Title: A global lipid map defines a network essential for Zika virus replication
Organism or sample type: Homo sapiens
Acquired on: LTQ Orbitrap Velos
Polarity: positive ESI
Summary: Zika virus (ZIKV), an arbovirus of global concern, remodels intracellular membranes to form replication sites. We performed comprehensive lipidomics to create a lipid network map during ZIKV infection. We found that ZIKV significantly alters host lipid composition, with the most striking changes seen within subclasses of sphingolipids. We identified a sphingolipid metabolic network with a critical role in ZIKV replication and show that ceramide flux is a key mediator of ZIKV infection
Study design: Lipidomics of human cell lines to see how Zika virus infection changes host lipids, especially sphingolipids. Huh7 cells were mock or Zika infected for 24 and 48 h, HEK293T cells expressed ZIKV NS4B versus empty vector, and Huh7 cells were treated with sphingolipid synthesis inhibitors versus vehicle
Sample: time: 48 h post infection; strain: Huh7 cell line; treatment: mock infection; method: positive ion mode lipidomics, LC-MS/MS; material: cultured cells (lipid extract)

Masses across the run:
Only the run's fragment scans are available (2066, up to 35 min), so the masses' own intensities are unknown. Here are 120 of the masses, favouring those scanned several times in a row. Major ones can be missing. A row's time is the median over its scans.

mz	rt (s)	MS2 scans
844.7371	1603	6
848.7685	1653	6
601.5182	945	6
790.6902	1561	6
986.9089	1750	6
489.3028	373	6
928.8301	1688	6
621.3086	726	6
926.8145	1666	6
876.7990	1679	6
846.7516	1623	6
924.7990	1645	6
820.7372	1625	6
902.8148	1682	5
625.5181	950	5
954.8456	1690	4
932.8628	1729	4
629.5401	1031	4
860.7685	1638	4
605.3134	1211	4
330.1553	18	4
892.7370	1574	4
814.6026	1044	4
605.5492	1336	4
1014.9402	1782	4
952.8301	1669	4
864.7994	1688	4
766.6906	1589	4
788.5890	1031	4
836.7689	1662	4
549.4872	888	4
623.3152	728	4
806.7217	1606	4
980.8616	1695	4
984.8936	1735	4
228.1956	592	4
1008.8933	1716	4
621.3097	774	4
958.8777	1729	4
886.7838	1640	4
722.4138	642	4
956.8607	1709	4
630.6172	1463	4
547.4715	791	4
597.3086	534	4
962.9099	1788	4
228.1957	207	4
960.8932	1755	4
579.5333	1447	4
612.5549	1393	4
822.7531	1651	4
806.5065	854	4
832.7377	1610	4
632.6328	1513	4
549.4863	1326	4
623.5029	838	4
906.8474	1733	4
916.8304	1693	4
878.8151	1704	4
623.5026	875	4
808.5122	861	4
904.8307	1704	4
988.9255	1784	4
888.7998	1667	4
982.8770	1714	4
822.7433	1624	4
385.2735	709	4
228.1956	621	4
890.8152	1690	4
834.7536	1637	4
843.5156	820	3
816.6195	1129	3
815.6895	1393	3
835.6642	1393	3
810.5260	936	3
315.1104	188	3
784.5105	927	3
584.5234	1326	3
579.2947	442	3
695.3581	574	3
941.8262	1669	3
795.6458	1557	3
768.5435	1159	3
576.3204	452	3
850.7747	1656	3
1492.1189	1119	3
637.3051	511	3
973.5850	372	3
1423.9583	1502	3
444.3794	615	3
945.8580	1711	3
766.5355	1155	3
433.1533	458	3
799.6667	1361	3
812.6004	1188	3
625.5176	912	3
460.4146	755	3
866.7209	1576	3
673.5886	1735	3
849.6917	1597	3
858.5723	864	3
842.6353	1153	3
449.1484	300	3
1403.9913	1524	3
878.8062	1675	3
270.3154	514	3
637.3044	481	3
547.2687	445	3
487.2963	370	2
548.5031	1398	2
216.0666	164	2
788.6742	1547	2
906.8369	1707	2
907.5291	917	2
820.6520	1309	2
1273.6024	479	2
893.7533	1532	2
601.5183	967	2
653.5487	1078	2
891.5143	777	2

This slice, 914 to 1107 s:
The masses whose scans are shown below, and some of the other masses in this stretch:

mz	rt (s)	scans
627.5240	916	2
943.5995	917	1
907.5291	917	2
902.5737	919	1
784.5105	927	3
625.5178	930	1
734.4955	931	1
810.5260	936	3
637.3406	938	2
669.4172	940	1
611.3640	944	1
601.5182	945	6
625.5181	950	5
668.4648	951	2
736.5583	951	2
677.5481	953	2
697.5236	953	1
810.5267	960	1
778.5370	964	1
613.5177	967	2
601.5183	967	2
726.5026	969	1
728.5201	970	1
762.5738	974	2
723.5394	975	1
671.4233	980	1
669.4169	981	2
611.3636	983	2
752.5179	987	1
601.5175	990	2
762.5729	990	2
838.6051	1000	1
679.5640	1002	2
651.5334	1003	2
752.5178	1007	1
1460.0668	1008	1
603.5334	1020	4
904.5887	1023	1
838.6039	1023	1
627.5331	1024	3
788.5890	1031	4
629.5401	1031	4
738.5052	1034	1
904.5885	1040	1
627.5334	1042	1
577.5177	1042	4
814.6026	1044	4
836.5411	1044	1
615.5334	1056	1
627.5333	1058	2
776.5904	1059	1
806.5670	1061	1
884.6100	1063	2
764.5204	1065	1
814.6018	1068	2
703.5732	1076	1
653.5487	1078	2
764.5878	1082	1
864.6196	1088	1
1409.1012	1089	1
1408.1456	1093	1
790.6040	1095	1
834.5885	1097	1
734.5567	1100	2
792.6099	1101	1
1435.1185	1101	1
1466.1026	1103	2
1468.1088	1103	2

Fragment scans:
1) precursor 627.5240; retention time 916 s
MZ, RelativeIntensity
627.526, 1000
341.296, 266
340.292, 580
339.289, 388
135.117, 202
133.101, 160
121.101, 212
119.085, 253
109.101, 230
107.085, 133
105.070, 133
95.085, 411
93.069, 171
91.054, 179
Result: Ion formula probably C41H69O4+. What was isolated is the M+2 isotope of that ion.

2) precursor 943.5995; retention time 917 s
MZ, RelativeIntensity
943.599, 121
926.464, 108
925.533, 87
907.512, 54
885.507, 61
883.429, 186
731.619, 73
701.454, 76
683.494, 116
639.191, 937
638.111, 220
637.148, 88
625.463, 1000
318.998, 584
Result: Ion formula probably C49H88N2O13P+. Another ion of the same compound would help confirm this.
Annotated peaks: 625.463 = C31H65N2O10+ | 943.599 = C49H88N2O13P+ (precursor)

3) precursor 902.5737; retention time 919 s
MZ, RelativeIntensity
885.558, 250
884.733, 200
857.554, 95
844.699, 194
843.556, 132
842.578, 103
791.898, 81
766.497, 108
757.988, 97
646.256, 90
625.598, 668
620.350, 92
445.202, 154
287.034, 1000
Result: Ion formula probably C47H85NO13P+. A better scan would help confirm this.
Annotated peaks: 445.202 = C28H29O5+ | 857.554 = C46H82O12P+

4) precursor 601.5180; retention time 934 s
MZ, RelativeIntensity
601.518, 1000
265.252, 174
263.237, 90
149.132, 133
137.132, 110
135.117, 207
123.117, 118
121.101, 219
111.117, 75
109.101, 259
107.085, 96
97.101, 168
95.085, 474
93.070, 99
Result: Ion C39H69O4+, likely [M+H-H2O]+ of C39H70O5; structure open.
Annotated peaks: 93.070 = C7H9+ | 95.085 = C7H11+ | 97.101 = C7H13+ | 107.085 = C8H11+ | 109.101 = C8H13+ | 111.117 = C8H15+ | 121.101 = C9H13+ | 123.117 = C9H15+ | 135.117 = C10H15+ | 137.132 = C10H17+ | 149.132 = C11H17+ | 263.237 = C18H31O+ | 265.252 = C18H33O+ | 601.518 = C39H69O4+ (precursor)

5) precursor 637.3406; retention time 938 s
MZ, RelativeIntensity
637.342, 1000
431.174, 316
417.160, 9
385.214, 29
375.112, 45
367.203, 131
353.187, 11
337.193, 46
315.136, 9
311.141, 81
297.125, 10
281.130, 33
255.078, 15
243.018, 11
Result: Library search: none. Ranked ion formulas (unconfirmed): C34H55O7P2+, score 0.60. The first would be C34H54O7P2 as [M+H]+. If C34H55O7P2+: peaks explained: 431.174 C20H33O6P2+, 375.112 C16H25O6P2+, 367.203 C20H32O4P+, 337.193 C19H30O3P+, 311.141 C16H24O4P+, 281.130 C15H22O3P+, 255.078 C12H16O4P+.

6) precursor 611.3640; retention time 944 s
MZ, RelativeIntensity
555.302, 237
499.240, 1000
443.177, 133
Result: Ion formula probably C40H52O3P+. Likely class: Benzene and substituted derivatives.
Annotated peaks: 443.177 = C28H28O3P+ | 499.240 = C32H36O3P+ | 555.302 = C36H44O3P+
Candidates for C40H51O3P [M+H]+, with the chance of each: CC(C)(C)c1ccc(OP(Oc2ccc(-c3ccccc3)cc2)Oc2ccc(C(C)(C)C)cc2C(C)(C)C)c(C(C)(C)C)c1 (in silico) (10%) | none of these (90%)

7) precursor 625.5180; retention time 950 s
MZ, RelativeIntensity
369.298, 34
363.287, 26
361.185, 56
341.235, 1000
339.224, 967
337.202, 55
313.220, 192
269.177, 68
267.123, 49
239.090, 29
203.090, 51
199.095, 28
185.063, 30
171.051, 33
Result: Composition C41H69O4+; not identified further. A better scan would help confirm this. Some main peaks are unassigned, so the spectrum may be mixed.

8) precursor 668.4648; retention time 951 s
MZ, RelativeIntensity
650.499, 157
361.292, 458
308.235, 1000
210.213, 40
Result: Composition C37H67NO7P+; not identified further. A better scan would help confirm this.
Annotated peaks: 308.235 = C15H35NO3P+

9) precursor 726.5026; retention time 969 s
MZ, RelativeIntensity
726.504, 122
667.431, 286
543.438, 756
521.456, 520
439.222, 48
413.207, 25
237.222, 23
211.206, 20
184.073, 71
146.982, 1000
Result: Ion C38H74NNaO8P+, likely [M+Na]+ of C38H74NO8P; structure open.
Annotated peaks: 146.982 = C2H5NaO4P+ | 439.222 = C21H37NaO6P+ | 521.456 = C33H61O4+ | 667.431 = C35H65NaO8P+ | 726.504 = C38H74NNaO8P+ (precursor)

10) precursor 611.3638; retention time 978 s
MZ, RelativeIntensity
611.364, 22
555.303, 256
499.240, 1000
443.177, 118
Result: Ion formula probably C40H52O3P+.
Annotated peaks: 443.177 = C28H28O3P+ | 499.240 = C32H36O3P+ | 555.303 = C36H44O3P+ | 611.364 = C40H52O3P+ (precursor)
Candidates for C40H51O3P [M+H]+, with the chance of each: CC(C)(C)c1ccc(OP(Oc2ccc(-c3ccccc3)cc2)Oc2ccc(C(C)(C)C)cc2C(C)(C)C)c(C(C)(C)C)c1 (in silico) (10%) | none of these (90%)

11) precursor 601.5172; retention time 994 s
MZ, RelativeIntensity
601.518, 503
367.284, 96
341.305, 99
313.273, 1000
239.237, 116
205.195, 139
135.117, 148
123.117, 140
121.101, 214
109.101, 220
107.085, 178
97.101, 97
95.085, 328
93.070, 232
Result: Ion formula probably C39H69O4+.
Annotated peaks: 93.070 = C7H9+ | 95.085 = C7H11+ | 97.101 = C7H13+ | 107.085 = C8H11+ | 109.101 = C8H13+ | 121.101 = C9H13+ | 123.117 = C9H15+ | 135.117 = C10H15+ | 205.195 = C15H25+ | 239.237 = C16H31O+ | 313.273 = C19H37O3+ | 341.305 = C21H41O3+ | 367.284 = C22H39O4+ | 601.518 = C39H69O4+ (precursor)

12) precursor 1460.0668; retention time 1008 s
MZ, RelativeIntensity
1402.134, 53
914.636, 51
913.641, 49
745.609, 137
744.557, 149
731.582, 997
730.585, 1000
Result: Composition C80H153N2O16P2+; not identified further. Another ion of the same compound would help confirm this. Some main peaks are unassigned, so the spectrum may be mixed.

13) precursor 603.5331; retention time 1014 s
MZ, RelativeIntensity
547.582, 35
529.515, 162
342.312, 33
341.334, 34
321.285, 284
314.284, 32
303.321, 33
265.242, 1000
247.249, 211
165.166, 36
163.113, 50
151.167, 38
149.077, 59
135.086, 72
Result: Ion formula probably C39H71O4+. A better scan would help confirm this. Some main peaks are unassigned, so the spectrum may be mixed.

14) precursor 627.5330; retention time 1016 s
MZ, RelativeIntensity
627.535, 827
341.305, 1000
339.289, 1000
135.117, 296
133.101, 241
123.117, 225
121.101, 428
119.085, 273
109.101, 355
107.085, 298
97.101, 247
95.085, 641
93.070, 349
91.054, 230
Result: Ion formula probably C41H71O4+.
Annotated peaks: 91.054 = C7H7+ | 93.070 = C7H9+ | 95.085 = C7H11+ | 97.101 = C7H13+ | 107.085 = C8H11+ | 109.101 = C8H13+ | 119.085 = C9H11+ | 121.101 = C9H13+ | 123.117 = C9H15+ | 133.101 = C10H13+ | 135.117 = C10H15+ | 339.289 = C21H39O3+ | 341.305 = C21H41O3+ | 627.535 = C41H71O4+ (precursor)

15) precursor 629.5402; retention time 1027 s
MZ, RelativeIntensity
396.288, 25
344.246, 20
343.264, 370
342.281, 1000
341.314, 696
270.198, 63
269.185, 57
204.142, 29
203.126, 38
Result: Ion formula probably C41H71O4+. What was isolated is the M+2 isotope of that ion.

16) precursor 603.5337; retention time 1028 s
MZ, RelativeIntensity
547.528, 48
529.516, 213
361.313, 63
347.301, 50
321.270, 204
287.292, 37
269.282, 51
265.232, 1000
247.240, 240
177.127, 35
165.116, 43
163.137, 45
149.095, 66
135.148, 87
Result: Ion formula probably C39H71O4+.

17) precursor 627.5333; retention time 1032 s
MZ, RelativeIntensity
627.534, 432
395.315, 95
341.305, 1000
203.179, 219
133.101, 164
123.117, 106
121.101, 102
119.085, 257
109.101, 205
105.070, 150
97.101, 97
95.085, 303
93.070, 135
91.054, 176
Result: Ion formula probably C41H71O4+.
Annotated peaks: 91.054 = C7H7+ | 93.070 = C7H9+ | 95.085 = C7H11+ | 97.101 = C7H13+ | 105.070 = C8H9+ | 109.101 = C8H13+ | 119.085 = C9H11+ | 121.101 = C9H13+ | 123.117 = C9H15+ | 133.101 = C10H13+ | 203.179 = C15H23+ | 341.305 = C21H41O3+ | 395.315 = C24H43O4+ | 627.534 = C41H71O4+ (precursor)

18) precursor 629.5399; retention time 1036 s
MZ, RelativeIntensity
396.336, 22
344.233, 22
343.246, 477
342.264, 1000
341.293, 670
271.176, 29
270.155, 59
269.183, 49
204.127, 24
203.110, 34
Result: Ion formula probably C41H71O4+. What was isolated is the M+2 isotope of that ion.

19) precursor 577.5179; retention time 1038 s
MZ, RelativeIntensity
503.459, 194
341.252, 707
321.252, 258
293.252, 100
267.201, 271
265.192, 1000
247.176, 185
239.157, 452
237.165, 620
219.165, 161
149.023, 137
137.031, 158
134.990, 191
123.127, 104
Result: Composition C37H69O4+; not identified further. A better scan would help confirm this.

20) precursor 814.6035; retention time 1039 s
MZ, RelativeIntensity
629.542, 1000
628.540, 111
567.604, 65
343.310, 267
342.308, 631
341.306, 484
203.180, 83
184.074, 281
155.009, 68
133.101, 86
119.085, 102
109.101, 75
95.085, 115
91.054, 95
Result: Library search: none. Formula: undetermined. Low-mass fragments fit 133.101 C10H13+, 119.085 C9H11+, 109.101 C8H13+, 95.085 C7H11+, 91.054 C7H7+.

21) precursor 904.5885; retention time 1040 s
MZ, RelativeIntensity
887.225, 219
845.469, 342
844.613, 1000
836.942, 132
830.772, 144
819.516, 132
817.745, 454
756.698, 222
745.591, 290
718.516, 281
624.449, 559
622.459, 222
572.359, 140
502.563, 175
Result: Ion formula probably C47H87NO13P+.

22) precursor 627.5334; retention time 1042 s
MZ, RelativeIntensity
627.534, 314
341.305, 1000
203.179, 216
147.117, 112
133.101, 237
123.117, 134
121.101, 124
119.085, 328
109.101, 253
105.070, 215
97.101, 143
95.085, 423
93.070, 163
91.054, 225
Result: Ion formula probably C41H71O4+.
Annotated peaks: 91.054 = C7H7+ | 93.070 = C7H9+ | 95.085 = C7H11+ | 97.101 = C7H13+ | 105.070 = C8H9+ | 109.101 = C8H13+ | 119.085 = C9H11+ | 121.101 = C9H13+ | 123.117 = C9H15+ | 133.101 = C10H13+ | 147.117 = C11H15+ | 203.179 = C15H23+ | 341.305 = C21H41O3+ | 627.534 = C41H71O4+ (precursor)

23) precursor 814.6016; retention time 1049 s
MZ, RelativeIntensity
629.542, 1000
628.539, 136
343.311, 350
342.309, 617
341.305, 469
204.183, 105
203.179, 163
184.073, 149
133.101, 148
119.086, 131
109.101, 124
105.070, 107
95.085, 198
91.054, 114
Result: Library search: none. Formula: undetermined. Low-mass fragments fit 133.101 C10H13+, 119.086 C9H11+, 109.101 C8H13+, 105.070 C8H9+, 95.085 C7H11+, 91.054 C7H7+.

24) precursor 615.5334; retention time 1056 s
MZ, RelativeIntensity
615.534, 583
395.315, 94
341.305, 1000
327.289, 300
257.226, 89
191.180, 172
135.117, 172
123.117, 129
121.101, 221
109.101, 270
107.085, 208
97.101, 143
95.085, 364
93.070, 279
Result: Ion formula probably C40H71O4+.
Annotated peaks: 93.070 = C7H9+ | 95.085 = C7H11+ | 97.101 = C7H13+ | 107.085 = C8H11+ | 109.101 = C8H13+ | 121.101 = C9H13+ | 123.117 = C9H15+ | 135.117 = C10H15+ | 191.180 = C14H23+ | 257.226 = C19H29+ | 327.289 = C20H39O3+ | 341.305 = C21H41O3+ | 395.315 = C24H43O4+ | 615.534 = C40H71O4+ (precursor)

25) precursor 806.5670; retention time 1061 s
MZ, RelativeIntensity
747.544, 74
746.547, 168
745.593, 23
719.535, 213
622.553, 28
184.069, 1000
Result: Ion formula probably C46H81NO8P+.

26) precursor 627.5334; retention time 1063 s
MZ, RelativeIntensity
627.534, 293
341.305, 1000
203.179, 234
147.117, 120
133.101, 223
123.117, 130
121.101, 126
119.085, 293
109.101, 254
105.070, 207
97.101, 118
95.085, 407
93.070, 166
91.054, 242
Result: Ion formula probably C41H71O4+.
Annotated peaks: 91.054 = C7H7+ | 93.070 = C7H9+ | 95.085 = C7H11+ | 97.101 = C7H13+ | 105.070 = C8H9+ | 109.101 = C8H13+ | 119.085 = C9H11+ | 121.101 = C9H13+ | 123.117 = C9H15+ | 133.101 = C10H13+ | 147.117 = C11H15+ | 203.179 = C15H23+ | 341.305 = C21H41O3+ | 627.534 = C41H71O4+ (precursor)

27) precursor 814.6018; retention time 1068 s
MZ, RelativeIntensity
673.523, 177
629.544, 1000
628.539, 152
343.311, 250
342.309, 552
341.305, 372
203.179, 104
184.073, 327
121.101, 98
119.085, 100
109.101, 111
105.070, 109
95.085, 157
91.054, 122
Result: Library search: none. Formula: undetermined. Low-mass fragments fit 121.101 C9H13+, 119.085 C9H11+, 109.101 C8H13+, 105.070 C8H9+, 95.085 C7H11+, 91.054 C7H7+.

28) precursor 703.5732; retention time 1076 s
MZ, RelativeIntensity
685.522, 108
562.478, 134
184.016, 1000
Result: Probably PE-Cer 37:1;O2, C39H79N2O6P, as [M+H]+. A better scan would help confirm this.
Annotated peaks: 184.016 = C7H7NO3P+

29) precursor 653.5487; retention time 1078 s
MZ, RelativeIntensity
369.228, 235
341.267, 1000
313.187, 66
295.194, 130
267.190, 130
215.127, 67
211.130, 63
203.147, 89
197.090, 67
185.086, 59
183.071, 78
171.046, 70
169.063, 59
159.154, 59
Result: Composition C43H73O4+; not identified further. A better scan would help confirm this.

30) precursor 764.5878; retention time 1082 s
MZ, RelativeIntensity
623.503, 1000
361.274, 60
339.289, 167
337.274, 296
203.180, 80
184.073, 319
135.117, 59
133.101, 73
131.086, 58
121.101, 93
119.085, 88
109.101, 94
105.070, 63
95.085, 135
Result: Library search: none. Formula: undetermined. Low-mass fragments fit 135.117 C10H15+, 133.101 C10H13+, 131.086 C10H11+, 121.101 C9H13+, 119.085 C9H11+, 109.101 C8H13+, 105.070 C8H9+, 95.085 C7H11+.

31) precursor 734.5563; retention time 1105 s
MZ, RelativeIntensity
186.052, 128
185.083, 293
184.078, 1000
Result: Ion formula probably C43H76NO8+. Some main peaks are unassigned, so the spectrum may be mixed.

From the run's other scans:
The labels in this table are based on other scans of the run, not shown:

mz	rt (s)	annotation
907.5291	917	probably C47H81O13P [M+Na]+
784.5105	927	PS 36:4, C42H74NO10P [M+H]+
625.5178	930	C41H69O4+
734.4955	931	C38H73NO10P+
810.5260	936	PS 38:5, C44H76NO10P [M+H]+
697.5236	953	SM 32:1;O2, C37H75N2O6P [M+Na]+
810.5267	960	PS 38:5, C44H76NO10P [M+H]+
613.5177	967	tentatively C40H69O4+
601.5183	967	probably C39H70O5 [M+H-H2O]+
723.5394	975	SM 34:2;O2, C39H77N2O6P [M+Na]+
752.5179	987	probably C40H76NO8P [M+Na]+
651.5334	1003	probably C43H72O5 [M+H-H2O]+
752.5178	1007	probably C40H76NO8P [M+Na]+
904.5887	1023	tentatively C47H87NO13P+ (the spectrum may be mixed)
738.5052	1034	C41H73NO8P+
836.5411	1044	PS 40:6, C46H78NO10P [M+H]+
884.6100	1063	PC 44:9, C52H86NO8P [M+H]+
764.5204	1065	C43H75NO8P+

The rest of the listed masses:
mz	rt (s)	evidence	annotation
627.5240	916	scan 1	perhaps an isotope peak of C41H69O4+
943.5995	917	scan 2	tentatively C49H88N2O13P+
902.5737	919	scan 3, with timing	probably [M+NH4]+ of the molecule that gives 907.5291 (C47H81O13P)
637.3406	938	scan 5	unassigned
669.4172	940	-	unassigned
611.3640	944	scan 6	tentatively C40H52O3P+
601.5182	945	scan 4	probably C39H70O5 [M+H-H2O]+
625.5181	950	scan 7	probably C41H69O4+ (the spectrum may be mixed)
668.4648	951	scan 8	probably C37H67NO7P+
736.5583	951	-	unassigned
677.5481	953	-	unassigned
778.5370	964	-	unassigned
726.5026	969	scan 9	probably C38H74NO8P [M+Na]+
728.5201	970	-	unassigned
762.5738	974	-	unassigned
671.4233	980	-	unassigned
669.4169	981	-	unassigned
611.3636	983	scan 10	tentatively C40H52O3P+
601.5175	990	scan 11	tentatively C39H69O4+
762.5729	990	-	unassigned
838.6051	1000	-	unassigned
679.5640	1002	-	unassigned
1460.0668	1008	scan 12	probably C80H153N2O16P2+ (the spectrum may be mixed)
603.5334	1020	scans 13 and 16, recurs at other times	tentatively C39H71O4+ (the spectrum may be mixed) (perhaps background, or a peak's tail)
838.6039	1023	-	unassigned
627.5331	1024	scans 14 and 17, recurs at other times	tentatively C41H71O4+ (perhaps background, or a peak's tail)
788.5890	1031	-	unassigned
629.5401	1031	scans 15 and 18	perhaps an isotope peak of C41H71O4+
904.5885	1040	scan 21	tentatively C47H87NO13P+
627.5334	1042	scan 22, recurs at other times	tentatively C41H71O4+ (perhaps background, or a peak's tail)
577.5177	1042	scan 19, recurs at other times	probably C37H69O4+ (perhaps background, or a peak's tail)
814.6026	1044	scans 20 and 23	unassigned
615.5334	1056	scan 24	tentatively C40H71O4+
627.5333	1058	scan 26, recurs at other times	tentatively C41H71O4+ (perhaps background, or a peak's tail)
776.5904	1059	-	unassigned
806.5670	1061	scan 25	tentatively C46H81NO8P+
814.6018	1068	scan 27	unassigned
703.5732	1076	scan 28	likely PE-Cer 37:1;O2, C39H79N2O6P [M+H]+
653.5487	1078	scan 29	probably C43H73O4+
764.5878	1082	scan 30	unassigned
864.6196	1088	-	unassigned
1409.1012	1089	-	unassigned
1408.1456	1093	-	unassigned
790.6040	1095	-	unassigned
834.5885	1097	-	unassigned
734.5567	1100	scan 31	tentatively C43H76NO8+ (the spectrum may be mixed)
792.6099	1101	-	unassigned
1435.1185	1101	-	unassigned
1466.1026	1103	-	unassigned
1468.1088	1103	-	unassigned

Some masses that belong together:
- At 917 s, 2 masses probably come from one molecule, C47H81O13P: 907.5291 [M+Na]+ and 902.5737 [M+NH4]+.